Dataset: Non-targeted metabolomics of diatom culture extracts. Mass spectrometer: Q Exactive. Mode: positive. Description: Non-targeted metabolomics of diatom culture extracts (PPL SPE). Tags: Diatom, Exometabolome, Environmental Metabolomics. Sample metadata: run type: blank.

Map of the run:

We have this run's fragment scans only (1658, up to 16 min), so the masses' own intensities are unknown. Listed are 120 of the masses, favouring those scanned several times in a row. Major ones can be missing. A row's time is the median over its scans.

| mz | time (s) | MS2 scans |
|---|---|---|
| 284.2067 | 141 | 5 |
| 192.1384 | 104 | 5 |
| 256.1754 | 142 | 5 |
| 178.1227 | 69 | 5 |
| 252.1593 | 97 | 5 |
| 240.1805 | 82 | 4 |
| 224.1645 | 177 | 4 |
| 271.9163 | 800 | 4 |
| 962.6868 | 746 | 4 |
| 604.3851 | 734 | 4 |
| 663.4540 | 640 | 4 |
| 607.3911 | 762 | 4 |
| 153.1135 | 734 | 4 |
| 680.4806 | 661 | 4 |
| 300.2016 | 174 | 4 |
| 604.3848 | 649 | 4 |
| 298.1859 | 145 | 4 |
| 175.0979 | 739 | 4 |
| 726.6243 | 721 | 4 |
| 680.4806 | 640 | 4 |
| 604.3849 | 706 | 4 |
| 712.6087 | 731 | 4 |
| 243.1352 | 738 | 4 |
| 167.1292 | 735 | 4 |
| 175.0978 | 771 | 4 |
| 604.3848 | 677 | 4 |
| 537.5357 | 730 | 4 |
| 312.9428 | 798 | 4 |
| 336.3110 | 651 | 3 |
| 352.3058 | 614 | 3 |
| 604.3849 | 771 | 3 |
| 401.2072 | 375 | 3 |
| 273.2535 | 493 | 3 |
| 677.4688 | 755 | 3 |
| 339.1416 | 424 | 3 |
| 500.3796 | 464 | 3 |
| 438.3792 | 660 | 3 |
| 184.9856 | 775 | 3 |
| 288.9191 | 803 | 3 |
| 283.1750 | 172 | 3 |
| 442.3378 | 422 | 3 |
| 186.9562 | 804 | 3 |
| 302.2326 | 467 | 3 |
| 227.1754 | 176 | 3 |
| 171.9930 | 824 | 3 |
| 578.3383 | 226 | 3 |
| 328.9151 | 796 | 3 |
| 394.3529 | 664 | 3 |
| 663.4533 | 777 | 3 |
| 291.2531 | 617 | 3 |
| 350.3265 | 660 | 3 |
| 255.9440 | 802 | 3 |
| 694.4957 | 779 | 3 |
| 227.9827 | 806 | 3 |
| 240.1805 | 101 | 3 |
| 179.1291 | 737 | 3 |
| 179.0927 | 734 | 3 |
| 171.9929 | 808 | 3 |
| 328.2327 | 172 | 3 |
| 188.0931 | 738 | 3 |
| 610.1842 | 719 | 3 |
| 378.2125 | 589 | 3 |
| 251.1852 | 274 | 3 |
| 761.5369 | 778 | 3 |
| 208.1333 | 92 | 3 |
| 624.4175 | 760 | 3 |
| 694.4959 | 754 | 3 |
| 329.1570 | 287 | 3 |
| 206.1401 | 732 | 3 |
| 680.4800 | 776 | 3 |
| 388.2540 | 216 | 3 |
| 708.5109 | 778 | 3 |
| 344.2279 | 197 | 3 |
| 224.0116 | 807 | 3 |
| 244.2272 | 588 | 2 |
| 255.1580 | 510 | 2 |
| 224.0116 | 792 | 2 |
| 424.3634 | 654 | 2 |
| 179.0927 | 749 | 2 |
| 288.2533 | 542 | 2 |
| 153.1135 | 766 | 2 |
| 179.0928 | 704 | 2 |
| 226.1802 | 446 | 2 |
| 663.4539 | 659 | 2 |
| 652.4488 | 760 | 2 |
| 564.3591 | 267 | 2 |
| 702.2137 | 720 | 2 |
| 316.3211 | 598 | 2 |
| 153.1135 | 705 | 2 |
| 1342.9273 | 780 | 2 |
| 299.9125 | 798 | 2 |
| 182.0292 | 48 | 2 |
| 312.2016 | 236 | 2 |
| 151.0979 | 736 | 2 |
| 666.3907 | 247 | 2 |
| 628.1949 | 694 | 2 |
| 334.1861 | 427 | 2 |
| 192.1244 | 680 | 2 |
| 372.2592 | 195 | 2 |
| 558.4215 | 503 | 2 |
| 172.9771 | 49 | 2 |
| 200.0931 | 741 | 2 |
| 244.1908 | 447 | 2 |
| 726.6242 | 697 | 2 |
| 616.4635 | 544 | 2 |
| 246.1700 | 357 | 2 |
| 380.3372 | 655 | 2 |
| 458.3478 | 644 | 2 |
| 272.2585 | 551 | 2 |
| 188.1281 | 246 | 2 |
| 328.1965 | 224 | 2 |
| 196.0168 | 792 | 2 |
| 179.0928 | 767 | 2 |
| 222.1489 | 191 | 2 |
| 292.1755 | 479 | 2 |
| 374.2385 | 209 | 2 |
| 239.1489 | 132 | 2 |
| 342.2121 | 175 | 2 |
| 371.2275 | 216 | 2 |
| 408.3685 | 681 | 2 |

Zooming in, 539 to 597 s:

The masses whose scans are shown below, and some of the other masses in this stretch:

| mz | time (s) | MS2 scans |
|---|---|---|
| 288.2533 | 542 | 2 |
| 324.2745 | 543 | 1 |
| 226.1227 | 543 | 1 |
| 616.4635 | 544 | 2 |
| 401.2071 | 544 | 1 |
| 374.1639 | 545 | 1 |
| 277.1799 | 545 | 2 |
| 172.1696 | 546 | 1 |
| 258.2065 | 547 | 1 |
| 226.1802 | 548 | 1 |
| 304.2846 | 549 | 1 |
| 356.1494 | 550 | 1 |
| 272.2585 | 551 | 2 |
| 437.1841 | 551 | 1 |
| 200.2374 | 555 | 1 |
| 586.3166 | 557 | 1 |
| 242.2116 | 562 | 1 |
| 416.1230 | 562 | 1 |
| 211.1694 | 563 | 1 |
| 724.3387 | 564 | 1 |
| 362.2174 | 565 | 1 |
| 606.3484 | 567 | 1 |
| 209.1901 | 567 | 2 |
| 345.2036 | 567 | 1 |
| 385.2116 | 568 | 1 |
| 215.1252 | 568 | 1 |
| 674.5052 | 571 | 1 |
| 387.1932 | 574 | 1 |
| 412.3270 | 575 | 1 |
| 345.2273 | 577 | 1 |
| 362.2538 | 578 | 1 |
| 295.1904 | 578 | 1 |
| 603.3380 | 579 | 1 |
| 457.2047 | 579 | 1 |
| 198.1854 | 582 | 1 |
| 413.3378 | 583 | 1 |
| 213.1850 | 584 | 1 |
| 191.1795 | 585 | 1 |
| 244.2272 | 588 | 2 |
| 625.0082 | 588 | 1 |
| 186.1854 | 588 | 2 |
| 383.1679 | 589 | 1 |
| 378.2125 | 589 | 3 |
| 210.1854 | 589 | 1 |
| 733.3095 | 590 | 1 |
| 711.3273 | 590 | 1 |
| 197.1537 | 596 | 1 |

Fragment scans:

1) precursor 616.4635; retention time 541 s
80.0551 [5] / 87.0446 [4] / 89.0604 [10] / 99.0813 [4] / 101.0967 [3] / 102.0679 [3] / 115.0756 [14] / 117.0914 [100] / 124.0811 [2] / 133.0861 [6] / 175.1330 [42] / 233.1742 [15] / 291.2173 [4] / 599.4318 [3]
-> PPG (10), CC(O)COC(C)COC(C)COC(C)COC(C)COC(C)COC(C)COC(C)COC(C)COC(C)CO or a close isomer (C30H62O11, [M+NH4]+). Likely class: Organooxygen compounds.
Peaks:
m/z 89.0604 C4H9O2+
m/z 115.0756 C6H11O2+
m/z 117.0914 C6H13O2+
m/z 133.0861 C6H13O3+
m/z 175.1330 C9H19O3+
m/z 291.2173 C15H31O5+
Candidates for C30H62O11 [M+NH4]+, with the chance of each:
PPG (10), CC(O)COC(C)COC(C)COC(C)COC(C)COC(C)COC(C)COC(C)COC(C)COC(C)CO, p=0.47
CC(O)COC(C)COC(C)COC(C)COC(C)COCC(C)OCC(C)OCC(C)OCC(C)OCC(C)O, p=0.10
other, p=0.43

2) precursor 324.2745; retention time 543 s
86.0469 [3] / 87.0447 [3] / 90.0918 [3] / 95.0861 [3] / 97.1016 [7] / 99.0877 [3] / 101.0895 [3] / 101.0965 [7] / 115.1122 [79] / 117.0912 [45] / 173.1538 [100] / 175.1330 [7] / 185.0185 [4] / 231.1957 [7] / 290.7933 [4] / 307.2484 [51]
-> C16H38NO5+; most likely C16H34O5 as [M+NH4]+. No structure assigned. Likely class: Organooxygen compounds.
Peaks:
m/z 97.1016 C7H13+
m/z 101.0965 C6H13O+
m/z 115.1122 C7H15O+
m/z 117.0912 C6H13O2+
m/z 173.1538 C10H21O2+
m/z 175.1330 C9H19O3+
m/z 231.1957 C13H27O3+
m/z 307.2484 C16H35O5+ (loss of NH3)
Candidates for C16H34O5 [M+NH4]+, with the chance of each:
CCCCOCC(C)OCC(C)OCC(C)OCC(C)O, p=0.45
3-[3-[3-(3-butoxypropoxy)propoxy]propoxy]propan-1-ol, CCCCOCCCOCCCOCCCOCCCO, p=0.16
2-[2-[2-(2-butoxypropoxy)propoxy]propoxy]propan-1-ol, CCCCOC(C)COC(C)COC(C)COC(C)CO, p=0.04
other, p=0.35

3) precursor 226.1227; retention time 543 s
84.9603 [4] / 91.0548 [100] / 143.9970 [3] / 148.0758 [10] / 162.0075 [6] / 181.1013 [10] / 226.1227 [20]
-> Ion formula C15H16NO+; adduct and structure open.
Peaks:
m/z 91.0548 C7H7+ (loss of C8H9NO)
m/z 148.0758 C9H10NO+ (loss of C6H6)
m/z 181.1013 C14H13+ (loss of CH3NO)
m/z 226.1227 C15H16NO+ precursor

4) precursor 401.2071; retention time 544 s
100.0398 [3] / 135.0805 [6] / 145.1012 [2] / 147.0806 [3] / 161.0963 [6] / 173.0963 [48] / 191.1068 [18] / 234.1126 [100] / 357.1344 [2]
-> C22H29N2O5+; most likely C22H28N2O5 as [M+H]+. No structure assigned.
Peaks:
m/z 135.0805 C9H11O+
m/z 161.0963 C11H13O+
m/z 173.0963 C12H13O+
m/z 191.1068 C12H15O2+
m/z 234.1126 C13H16NO3+ (loss of C9H13NO2)
Candidates for C22H28N2O5 [M+H]+, with the chance of each:
CC(Cc1ccc(OCC2CNC(=O)O2)cc1)NCC(O)COc1ccccc1 (in silico), p=0.20
other, p=0.80

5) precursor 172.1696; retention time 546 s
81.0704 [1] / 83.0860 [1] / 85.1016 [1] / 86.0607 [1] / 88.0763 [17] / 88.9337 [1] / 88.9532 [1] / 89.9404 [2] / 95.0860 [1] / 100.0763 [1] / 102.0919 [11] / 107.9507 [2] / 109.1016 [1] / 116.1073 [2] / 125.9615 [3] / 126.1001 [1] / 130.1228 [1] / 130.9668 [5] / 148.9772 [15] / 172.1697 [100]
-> C10H22NO+; most likely C10H21NO as [M+H]+. No structure assigned.
Peaks:
m/z 85.1016 C6H13+ (loss of C4H9NO)
m/z 86.0607 C4H8NO+ (loss of C6H14)
m/z 88.0763 C4H10NO+ (loss of C6H12)
m/z 95.0860 C7H11+
m/z 100.0763 C5H10NO+ (loss of C5H12)
m/z 102.0919 C5H12NO+ (loss of C5H10)
m/z 109.1016 C8H13+
m/z 116.1073 C6H14NO+ (loss of C4H8)
m/z 172.1697 C10H22NO+ precursor
Candidates for C10H21NO [M+H]+, with the chance of each:
Decanamide, CCCCCCCCCC(N)=O, p=0.12
N,N-Dimethyloctanamide, CCCCCCCC(=O)N(C)C, p=0.07
other, p=0.81

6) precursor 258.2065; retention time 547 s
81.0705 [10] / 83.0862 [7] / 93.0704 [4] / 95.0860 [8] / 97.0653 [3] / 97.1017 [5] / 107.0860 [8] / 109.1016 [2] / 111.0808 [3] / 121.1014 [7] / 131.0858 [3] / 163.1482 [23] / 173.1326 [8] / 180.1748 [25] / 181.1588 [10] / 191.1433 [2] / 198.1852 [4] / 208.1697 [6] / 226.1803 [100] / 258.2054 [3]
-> C14H28NO3+; most likely C14H27NO3 as [M+H]+. No structure assigned. Likely class: Fatty Acyls.
Peaks:
m/z 81.0705 C6H9+ (loss of C8H19NO3)
m/z 83.0862 C6H11+ (loss of C8H17NO3)
m/z 95.0860 C7H11+ (loss of C7H17NO3)
m/z 97.1017 C7H13+ (loss of C7H15NO3)
m/z 107.0860 C8H11+
m/z 121.1014 C9H13+
m/z 163.1482 C12H19+
m/z 173.1326 C13H17+
m/z 180.1748 C12H22N+ (loss of C2H6O3)
m/z 181.1588 C12H21O+ (loss of C2H7NO2)
m/z 208.1697 C13H22NO+
m/z 226.1803 C13H24NO2+ (loss of CH4O)
m/z 258.2054 C14H28NO3+ precursor
Candidates for C14H27NO3 [M+H]+, with the chance of each:
COC(=O)CCCCCCCCCCCC(N)=O (in silico), p=0.09
14-amino-14-oxotetradecanoic acid, NC(=O)CCCCCCCCCCCCC(=O)O (in silico), p=0.03
other, p=0.88

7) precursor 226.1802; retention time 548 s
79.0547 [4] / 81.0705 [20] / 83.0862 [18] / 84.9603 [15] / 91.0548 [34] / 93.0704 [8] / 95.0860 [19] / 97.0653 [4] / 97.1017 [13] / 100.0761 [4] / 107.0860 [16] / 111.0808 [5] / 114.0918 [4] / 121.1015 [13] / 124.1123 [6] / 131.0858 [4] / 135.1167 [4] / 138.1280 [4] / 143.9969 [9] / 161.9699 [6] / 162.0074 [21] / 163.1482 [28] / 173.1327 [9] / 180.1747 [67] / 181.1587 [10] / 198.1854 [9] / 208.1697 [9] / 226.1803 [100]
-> Ion formula C13H24NO2+; adduct and structure open.
Peaks:
m/z 79.0547 C6H7+ (loss of C7H17NO2)
m/z 81.0705 C6H9+ (loss of C7H15NO2)
m/z 83.0862 C6H11+ (loss of C7H13NO2)
m/z 91.0548 C7H7+
m/z 93.0704 C7H9+ (loss of C6H15NO2)
m/z 95.0860 C7H11+ (loss of C6H13NO2)
m/z 97.0653 C6H9O+ (loss of C7H15NO)
m/z 97.1017 C7H13+ (loss of C6H11NO2)
m/z 100.0761 C5H10NO+ (loss of C8H14O)
m/z 107.0860 C8H11+ (loss of C5H13NO2)
m/z 111.0808 C7H11O+ (loss of C6H13NO)
m/z 114.0918 C6H12NO+ (loss of C7H12O)
m/z 121.1015 C9H13+ (loss of C4H11NO2)
m/z 124.1123 C8H14N+ (loss of C5H10O2)
m/z 131.0858 C10H11+
m/z 135.1167 C10H15+ (loss of C3H9NO2)
m/z 138.1280 C9H16N+ (loss of C4H8O2)
m/z 163.1482 C12H19+ (loss of CH5NO2)
m/z 173.1327 C13H17+ (loss of 2 H2O + NH3)
m/z 180.1747 C12H22N+ (loss of CH2O2)
m/z 181.1587 C12H21O+ (loss of CH3NO)
m/z 198.1854 C12H24NO+ (loss of CO)
m/z 208.1697 C13H22NO+ (loss of H2O)
m/z 226.1803 C13H24NO2+ precursor

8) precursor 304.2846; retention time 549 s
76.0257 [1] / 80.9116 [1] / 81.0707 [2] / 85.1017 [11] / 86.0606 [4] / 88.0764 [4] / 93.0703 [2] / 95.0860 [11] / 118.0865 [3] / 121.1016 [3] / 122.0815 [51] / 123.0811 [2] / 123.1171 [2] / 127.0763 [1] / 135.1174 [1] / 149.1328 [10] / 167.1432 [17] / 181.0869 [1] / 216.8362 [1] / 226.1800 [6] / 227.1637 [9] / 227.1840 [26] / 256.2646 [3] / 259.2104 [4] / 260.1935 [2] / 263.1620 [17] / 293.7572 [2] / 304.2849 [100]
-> Best ion formula, uncertain: C17H38NO3+.
Peaks:
m/z 81.0707 C6H9+
m/z 85.1017 C6H13+
m/z 86.0606 C4H8NO+
m/z 88.0764 C4H10NO+
m/z 93.0703 C7H9+
m/z 95.0860 C7H11+
m/z 118.0865 C5H12NO2+ (loss of C12H26O)
m/z 121.1016 C9H13+
m/z 122.0815 C4H12NO3+ (loss of C13H26)
m/z 149.1328 C11H17+
m/z 167.1432 C11H19O+
m/z 256.2646 C16H34NO+ (loss of CH4O2)
m/z 304.2849 C17H38NO3+ precursor

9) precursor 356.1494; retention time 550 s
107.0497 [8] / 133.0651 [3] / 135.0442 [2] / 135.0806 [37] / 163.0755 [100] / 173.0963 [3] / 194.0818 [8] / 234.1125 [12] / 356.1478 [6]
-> C20H22NO5+; most likely C20H21NO5 as [M+H]+. No structure assigned.
Peaks:
m/z 107.0497 C7H7O+
m/z 135.0806 C9H11O+
m/z 163.0755 C10H11O2+ (loss of C10H11NO3)
m/z 194.0818 C10H12NO3+ (loss of C10H10O2)
m/z 234.1125 C13H16NO3+ (loss of C7H6O2)
m/z 356.1478 C20H22NO5+ precursor

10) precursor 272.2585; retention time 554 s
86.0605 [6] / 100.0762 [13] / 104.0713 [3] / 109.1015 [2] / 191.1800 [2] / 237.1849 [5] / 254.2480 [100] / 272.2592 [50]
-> C16H34NO2+; most likely C16H33NO2 as [M+H]+. No structure assigned.
Peaks:
m/z 86.0605 C4H8NO+ (loss of C12H26O)
m/z 100.0762 C5H10NO+ (loss of C11H24O)
m/z 254.2480 C16H32NO+ (loss of H2O)
m/z 272.2592 C16H34NO2+ precursor
Candidates for C16H33NO2 [M+H]+, with the chance of each:
CCCCCCCCCCCCN1CCOC(O)C1 (in silico), p=0.11
other, p=0.89

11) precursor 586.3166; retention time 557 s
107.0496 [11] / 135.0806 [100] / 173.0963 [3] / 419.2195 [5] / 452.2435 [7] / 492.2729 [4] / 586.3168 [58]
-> Tentatively CC(C)(c1ccc(O)cc1)c1ccc(OCC(O)COc2ccc(C(C)(C)c3ccc(OCC4CO4)cc3)cc2)cc1 (C36H40O6, [M+NH4]+). Likely class: Benzene and substituted derivatives.
Peaks:
m/z 107.0496 C7H7O+
m/z 135.0806 C9H11O+
m/z 452.2435 C27H34NO5+ (loss of C9H10O)
m/z 586.3168 C36H44NO6+ precursor
Candidates for C36H40O6 [M+NH4]+, with the chance of each:
CC(C)(c1ccc(O)cc1)c1ccc(OCC(O)COc2ccc(C(C)(C)c3ccc(OCC4CO4)cc3)cc2)cc1, p=0.54
CC1(C)c2ccc(cc2)OCC(O)COc2ccc(cc2)C(C)(C)c2ccc(cc2)OCC(O)COc2ccc1cc2, p=0.12
other, p=0.34

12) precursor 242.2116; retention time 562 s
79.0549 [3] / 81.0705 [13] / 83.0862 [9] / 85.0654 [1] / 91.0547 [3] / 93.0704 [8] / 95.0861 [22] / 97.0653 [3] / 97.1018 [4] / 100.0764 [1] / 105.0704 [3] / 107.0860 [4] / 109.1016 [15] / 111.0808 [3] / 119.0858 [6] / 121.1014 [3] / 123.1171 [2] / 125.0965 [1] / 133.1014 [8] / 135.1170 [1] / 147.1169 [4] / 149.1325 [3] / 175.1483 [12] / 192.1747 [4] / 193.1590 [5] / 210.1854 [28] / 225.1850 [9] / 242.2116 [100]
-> Ion formula C14H28NO2+; adduct and structure open.
Peaks:
m/z 79.0549 C6H7+
m/z 81.0705 C6H9+ (loss of C8H19NO2)
m/z 83.0862 C6H11+ (loss of C8H17NO2)
m/z 85.0654 C5H9O+ (loss of C9H19NO)
m/z 91.0547 C7H7+
m/z 93.0704 C7H9+
m/z 95.0861 C7H11+ (loss of C7H17NO2)
m/z 97.0653 C6H9O+ (loss of C8H19NO)
m/z 97.1018 C7H13+ (loss of C7H15NO2)
m/z 100.0764 C5H10NO+ (loss of C9H18O)
m/z 105.0704 C8H9+
m/z 107.0860 C8H11+
m/z 109.1016 C8H13+ (loss of C6H15NO2)
m/z 111.0808 C7H11O+ (loss of C7H17NO)
m/z 119.0858 C9H11+
m/z 121.1014 C9H13+
m/z 123.1171 C9H15+ (loss of C5H13NO2)
m/z 125.0965 C8H13O+ (loss of C6H15NO)
m/z 133.1014 C10H13+
m/z 147.1169 C11H15+
m/z 149.1325 C11H17+
m/z 175.1483 C13H19+
m/z 192.1747 C13H22N+
m/z 193.1590 C13H21O+
m/z 210.1854 C13H24NO+ (loss of CH4O)
m/z 225.1850 C14H25O2+ (loss of NH3)
m/z 242.2116 C14H28NO2+ precursor

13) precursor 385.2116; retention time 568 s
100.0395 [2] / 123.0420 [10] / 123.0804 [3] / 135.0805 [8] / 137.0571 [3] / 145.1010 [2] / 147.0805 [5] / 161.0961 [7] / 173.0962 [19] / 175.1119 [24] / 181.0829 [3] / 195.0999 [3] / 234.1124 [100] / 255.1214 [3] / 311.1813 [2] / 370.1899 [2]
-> Best ion formula, uncertain: C22H29N2O4+.
Peaks:
m/z 135.0805 C9H11O+
m/z 147.0805 C10H11O+
m/z 161.0961 C11H13O+
m/z 173.0962 C12H13O+
m/z 175.1119 C12H15O+
m/z 234.1124 C13H16NO3+ (loss of C9H13NO)

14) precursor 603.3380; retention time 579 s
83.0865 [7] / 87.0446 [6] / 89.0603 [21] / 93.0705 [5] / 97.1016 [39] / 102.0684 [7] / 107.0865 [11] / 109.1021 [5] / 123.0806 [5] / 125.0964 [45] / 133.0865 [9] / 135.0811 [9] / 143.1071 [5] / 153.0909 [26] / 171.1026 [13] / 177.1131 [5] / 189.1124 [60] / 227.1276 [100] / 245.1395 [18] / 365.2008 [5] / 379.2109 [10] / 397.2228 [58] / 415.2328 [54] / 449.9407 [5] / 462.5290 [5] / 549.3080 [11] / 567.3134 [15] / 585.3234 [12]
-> Best ion formula, uncertain: C30H51O12+.
Peaks:
m/z 83.0865 C6H11+
m/z 87.0446 C4H7O2+
m/z 89.0603 C4H9O2+
m/z 93.0705 C7H9+
m/z 97.1016 C7H13+
m/z 107.0865 C8H11+
m/z 109.1021 C8H13+
m/z 123.0806 C8H11O+
m/z 125.0964 C8H13O+
m/z 133.0865 C6H13O3+
m/z 135.0811 C9H11O+
m/z 143.1071 C8H15O2+
m/z 153.0909 C9H13O2+
m/z 171.1026 C9H15O3+
m/z 177.1131 C8H17O4+
m/z 189.1124 C9H17O4+
m/z 227.1276 C12H19O4+
m/z 245.1395 C12H21O5+
m/z 397.2228 C21H33O7+
m/z 415.2328 C21H35O8+ (loss of C9H16O4)
m/z 549.3080 C30H45O9+ (loss of 3 H2O)

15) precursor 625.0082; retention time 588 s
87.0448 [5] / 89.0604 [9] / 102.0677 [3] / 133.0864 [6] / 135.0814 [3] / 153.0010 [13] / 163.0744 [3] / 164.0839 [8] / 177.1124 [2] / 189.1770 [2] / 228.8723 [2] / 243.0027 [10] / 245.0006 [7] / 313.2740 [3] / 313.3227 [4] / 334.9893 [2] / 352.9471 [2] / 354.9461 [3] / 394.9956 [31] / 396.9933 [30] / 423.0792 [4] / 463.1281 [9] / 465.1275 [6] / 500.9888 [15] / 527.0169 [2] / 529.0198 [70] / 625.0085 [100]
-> Low-mass fragments fit 133.0864 C6H13O3+, 89.0604 C4H9O2+, 87.0448 C4H7O2+.

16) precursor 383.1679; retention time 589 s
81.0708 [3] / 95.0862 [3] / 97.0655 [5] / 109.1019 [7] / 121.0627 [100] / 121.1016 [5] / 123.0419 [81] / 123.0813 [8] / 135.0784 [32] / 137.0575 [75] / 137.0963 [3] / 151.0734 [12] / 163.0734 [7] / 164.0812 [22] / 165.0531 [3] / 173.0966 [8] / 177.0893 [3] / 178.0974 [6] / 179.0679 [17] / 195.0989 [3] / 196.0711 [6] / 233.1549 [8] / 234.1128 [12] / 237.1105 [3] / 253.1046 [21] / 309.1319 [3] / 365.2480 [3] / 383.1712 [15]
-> C17H28NaO8+; most likely C17H28O8 as [M+Na]+. No structure assigned.
Peaks:
m/z 97.0655 C6H9O+
m/z 109.1019 C8H13+
m/z 121.0627 C6H10NaO+
m/z 121.1016 C9H13+
m/z 123.0419 C5H8NaO2+
m/z 123.0813 C8H11O+
m/z 135.0784 C7H12NaO+
m/z 137.0575 C6H10NaO2+
m/z 151.0734 C7H12NaO2+
m/z 163.0734 C8H12NaO2+
m/z 173.0966 C12H13O+
m/z 179.0679 C8H12NaO3+
m/z 233.1549 C15H21O2+
m/z 253.1046 C11H18NaO5+ (loss of C6H10O3)
m/z 383.1712 C17H28NaO8+ precursor

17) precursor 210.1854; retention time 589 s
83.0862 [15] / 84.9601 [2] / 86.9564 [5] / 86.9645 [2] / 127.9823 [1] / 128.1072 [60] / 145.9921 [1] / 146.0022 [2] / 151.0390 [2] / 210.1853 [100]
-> C13H24NO+; most likely C13H23NO as [M+H]+. No structure assigned.
Peaks:
m/z 83.0862 C6H11+ (loss of C7H13NO)
m/z 128.1072 C7H14NO+ (loss of C6H10)
m/z 210.1853 C13H24NO+ precursor

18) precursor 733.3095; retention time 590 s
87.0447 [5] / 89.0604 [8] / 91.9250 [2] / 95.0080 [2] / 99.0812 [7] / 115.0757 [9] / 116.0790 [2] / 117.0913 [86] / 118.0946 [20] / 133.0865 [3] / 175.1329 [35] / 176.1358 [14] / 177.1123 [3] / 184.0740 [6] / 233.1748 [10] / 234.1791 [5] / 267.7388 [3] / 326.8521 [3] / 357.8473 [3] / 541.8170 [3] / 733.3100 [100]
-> C41H46N2NaO9+; most likely C41H46N2O9 as [M+Na]+. No structure assigned. Likely class: Benzene and substituted derivatives. Another ion of the same compound would help confirm this.
Peaks:
m/z 87.0447 C4H7O2+
m/z 99.0812 C6H11O+
m/z 115.0757 C6H11O2+
m/z 117.0913 C6H13O2+
m/z 175.1329 C9H19O3+
m/z 233.1748 C12H25O4+
m/z 733.3100 C41H46N2NaO9+ precursor

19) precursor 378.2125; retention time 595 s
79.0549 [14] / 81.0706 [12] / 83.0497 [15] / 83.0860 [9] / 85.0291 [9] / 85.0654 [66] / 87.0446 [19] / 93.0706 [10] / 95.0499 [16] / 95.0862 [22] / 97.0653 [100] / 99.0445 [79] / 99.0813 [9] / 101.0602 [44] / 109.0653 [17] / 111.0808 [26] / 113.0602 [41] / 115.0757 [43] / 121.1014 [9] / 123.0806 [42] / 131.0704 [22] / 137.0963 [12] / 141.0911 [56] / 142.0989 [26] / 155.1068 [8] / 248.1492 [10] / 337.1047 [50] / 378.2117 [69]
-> Elutes with scan 16, and together they fit one molecule, C17H28O8, as [M+Na]+ there and [M+NH4]+ here. That would make the ion C17H32NO8+.
Peaks:
m/z 79.0549 C6H7+
m/z 81.0706 C6H9+
m/z 83.0497 C5H7O+
m/z 83.0860 C6H11+
m/z 85.0291 C4H5O2+
m/z 85.0654 C5H9O+
m/z 87.0446 C4H7O2+
m/z 93.0706 C7H9+
m/z 95.0499 C6H7O+
m/z 95.0862 C7H11+
m/z 97.0653 C6H9O+
m/z 99.0445 C5H7O2+
m/z 99.0813 C6H11O+
m/z 101.0602 C5H9O2+
m/z 109.0653 C7H9O+
m/z 111.0808 C7H11O+
m/z 113.0602 C6H9O2+
m/z 115.0757 C6H11O2+
m/z 121.1014 C9H13+
m/z 123.0806 C8H11O+
m/z 131.0704 C6H11O3+
m/z 137.0963 C9H13O+
m/z 141.0911 C8H13O2+
m/z 155.1068 C9H15O2+
m/z 248.1492 C11H22NO5+ (loss of C6H10O3)
m/z 378.2117 C17H32NO8+ precursor
Candidates for C17H28O8 [M+NH4]+, with the chance of each:
C(OCC(COCC1CO1)(COCC1CO1)COCC1CO1)C1CO1, p=0.23
other, p=0.77

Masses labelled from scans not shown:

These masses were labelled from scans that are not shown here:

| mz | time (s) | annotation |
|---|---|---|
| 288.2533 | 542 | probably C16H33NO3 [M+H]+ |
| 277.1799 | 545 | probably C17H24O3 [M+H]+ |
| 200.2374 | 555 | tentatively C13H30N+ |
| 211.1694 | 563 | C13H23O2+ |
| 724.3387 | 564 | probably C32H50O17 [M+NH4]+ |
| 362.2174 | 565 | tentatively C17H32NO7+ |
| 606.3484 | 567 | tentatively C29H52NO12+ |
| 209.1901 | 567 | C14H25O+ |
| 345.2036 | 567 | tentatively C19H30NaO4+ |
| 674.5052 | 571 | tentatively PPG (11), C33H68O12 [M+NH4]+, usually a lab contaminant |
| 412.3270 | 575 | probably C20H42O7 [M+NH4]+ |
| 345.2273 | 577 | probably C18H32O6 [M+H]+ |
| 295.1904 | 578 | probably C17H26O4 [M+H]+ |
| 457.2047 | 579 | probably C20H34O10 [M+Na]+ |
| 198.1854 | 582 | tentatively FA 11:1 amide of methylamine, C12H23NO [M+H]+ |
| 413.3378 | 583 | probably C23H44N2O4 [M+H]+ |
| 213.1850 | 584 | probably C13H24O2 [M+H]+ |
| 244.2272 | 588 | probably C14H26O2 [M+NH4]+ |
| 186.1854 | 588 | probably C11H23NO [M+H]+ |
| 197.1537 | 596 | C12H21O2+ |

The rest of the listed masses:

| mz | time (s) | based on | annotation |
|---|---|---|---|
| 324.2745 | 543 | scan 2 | probably C16H34O5 [M+NH4]+ |
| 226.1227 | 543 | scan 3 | C15H16NO+ |
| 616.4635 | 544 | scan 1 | PPG (10) or an isomer, C30H62O11 [M+NH4]+, usually a lab contaminant |
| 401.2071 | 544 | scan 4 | probably C22H28N2O5 [M+H]+ |
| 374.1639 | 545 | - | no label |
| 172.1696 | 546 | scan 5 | probably C10H21NO [M+H]+ |
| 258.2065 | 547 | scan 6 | probably C14H27NO3 [M+H]+ |
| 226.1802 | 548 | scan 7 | C13H24NO2+ |
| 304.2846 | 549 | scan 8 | tentatively C17H38NO3+ |
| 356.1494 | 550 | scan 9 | probably C20H21NO5 [M+H]+ |
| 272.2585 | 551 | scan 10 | probably C16H33NO2 [M+H]+ |
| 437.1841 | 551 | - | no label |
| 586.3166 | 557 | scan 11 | tentatively CC(C)(c1ccc(O)cc1)c1ccc(OCC(O)COc2ccc(C(C)(C)c3ccc(OCC4CO4)cc3)cc2)cc1, C36H40O6 [M+NH4]+, usually a lab contaminant |
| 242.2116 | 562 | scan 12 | C14H28NO2+ |
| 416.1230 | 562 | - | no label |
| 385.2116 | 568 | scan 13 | tentatively C22H29N2O4+ |
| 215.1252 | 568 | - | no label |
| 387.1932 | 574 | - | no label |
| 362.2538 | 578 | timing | probably [M+NH4]+ of the molecule that gives 345.2273 (C18H32O6) |
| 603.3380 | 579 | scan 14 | tentatively C30H51O12+ |
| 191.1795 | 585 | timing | probably [M+H-2H2O]+ of the molecule that gives 244.2272 (C14H26O2) |
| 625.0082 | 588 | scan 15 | no label |
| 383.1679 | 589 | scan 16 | probably C17H28O8 [M+Na]+ |
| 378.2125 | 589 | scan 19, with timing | probably [M+NH4]+ of the molecule that gives 383.1679 (C17H28O8) |
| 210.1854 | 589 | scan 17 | probably C13H23NO [M+H]+ |
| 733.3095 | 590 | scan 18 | probably C41H46N2O9 [M+Na]+ |
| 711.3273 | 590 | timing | probably [M+H]+ of the molecule that gives 733.3095 (C41H46N2O9) |

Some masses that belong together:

- At 577 s, 2 masses probably come from one molecule, C18H32O6: 345.2273 [M+H]+ and 362.2538 [M+NH4]+.
- At 588 s, 2 masses probably come from one molecule, C14H26O2: 244.2272 [M+NH4]+ and 191.1795 [M+H-2H2O]+.
- At 589 s, 2 masses probably come from one molecule, C17H28O8: 383.1679 [M+Na]+ and 378.2125 [M+NH4]+.
- At 590 s, 2 masses probably come from one molecule, C41H46N2O9: 733.3095 [M+Na]+ and 711.3273 [M+H]+.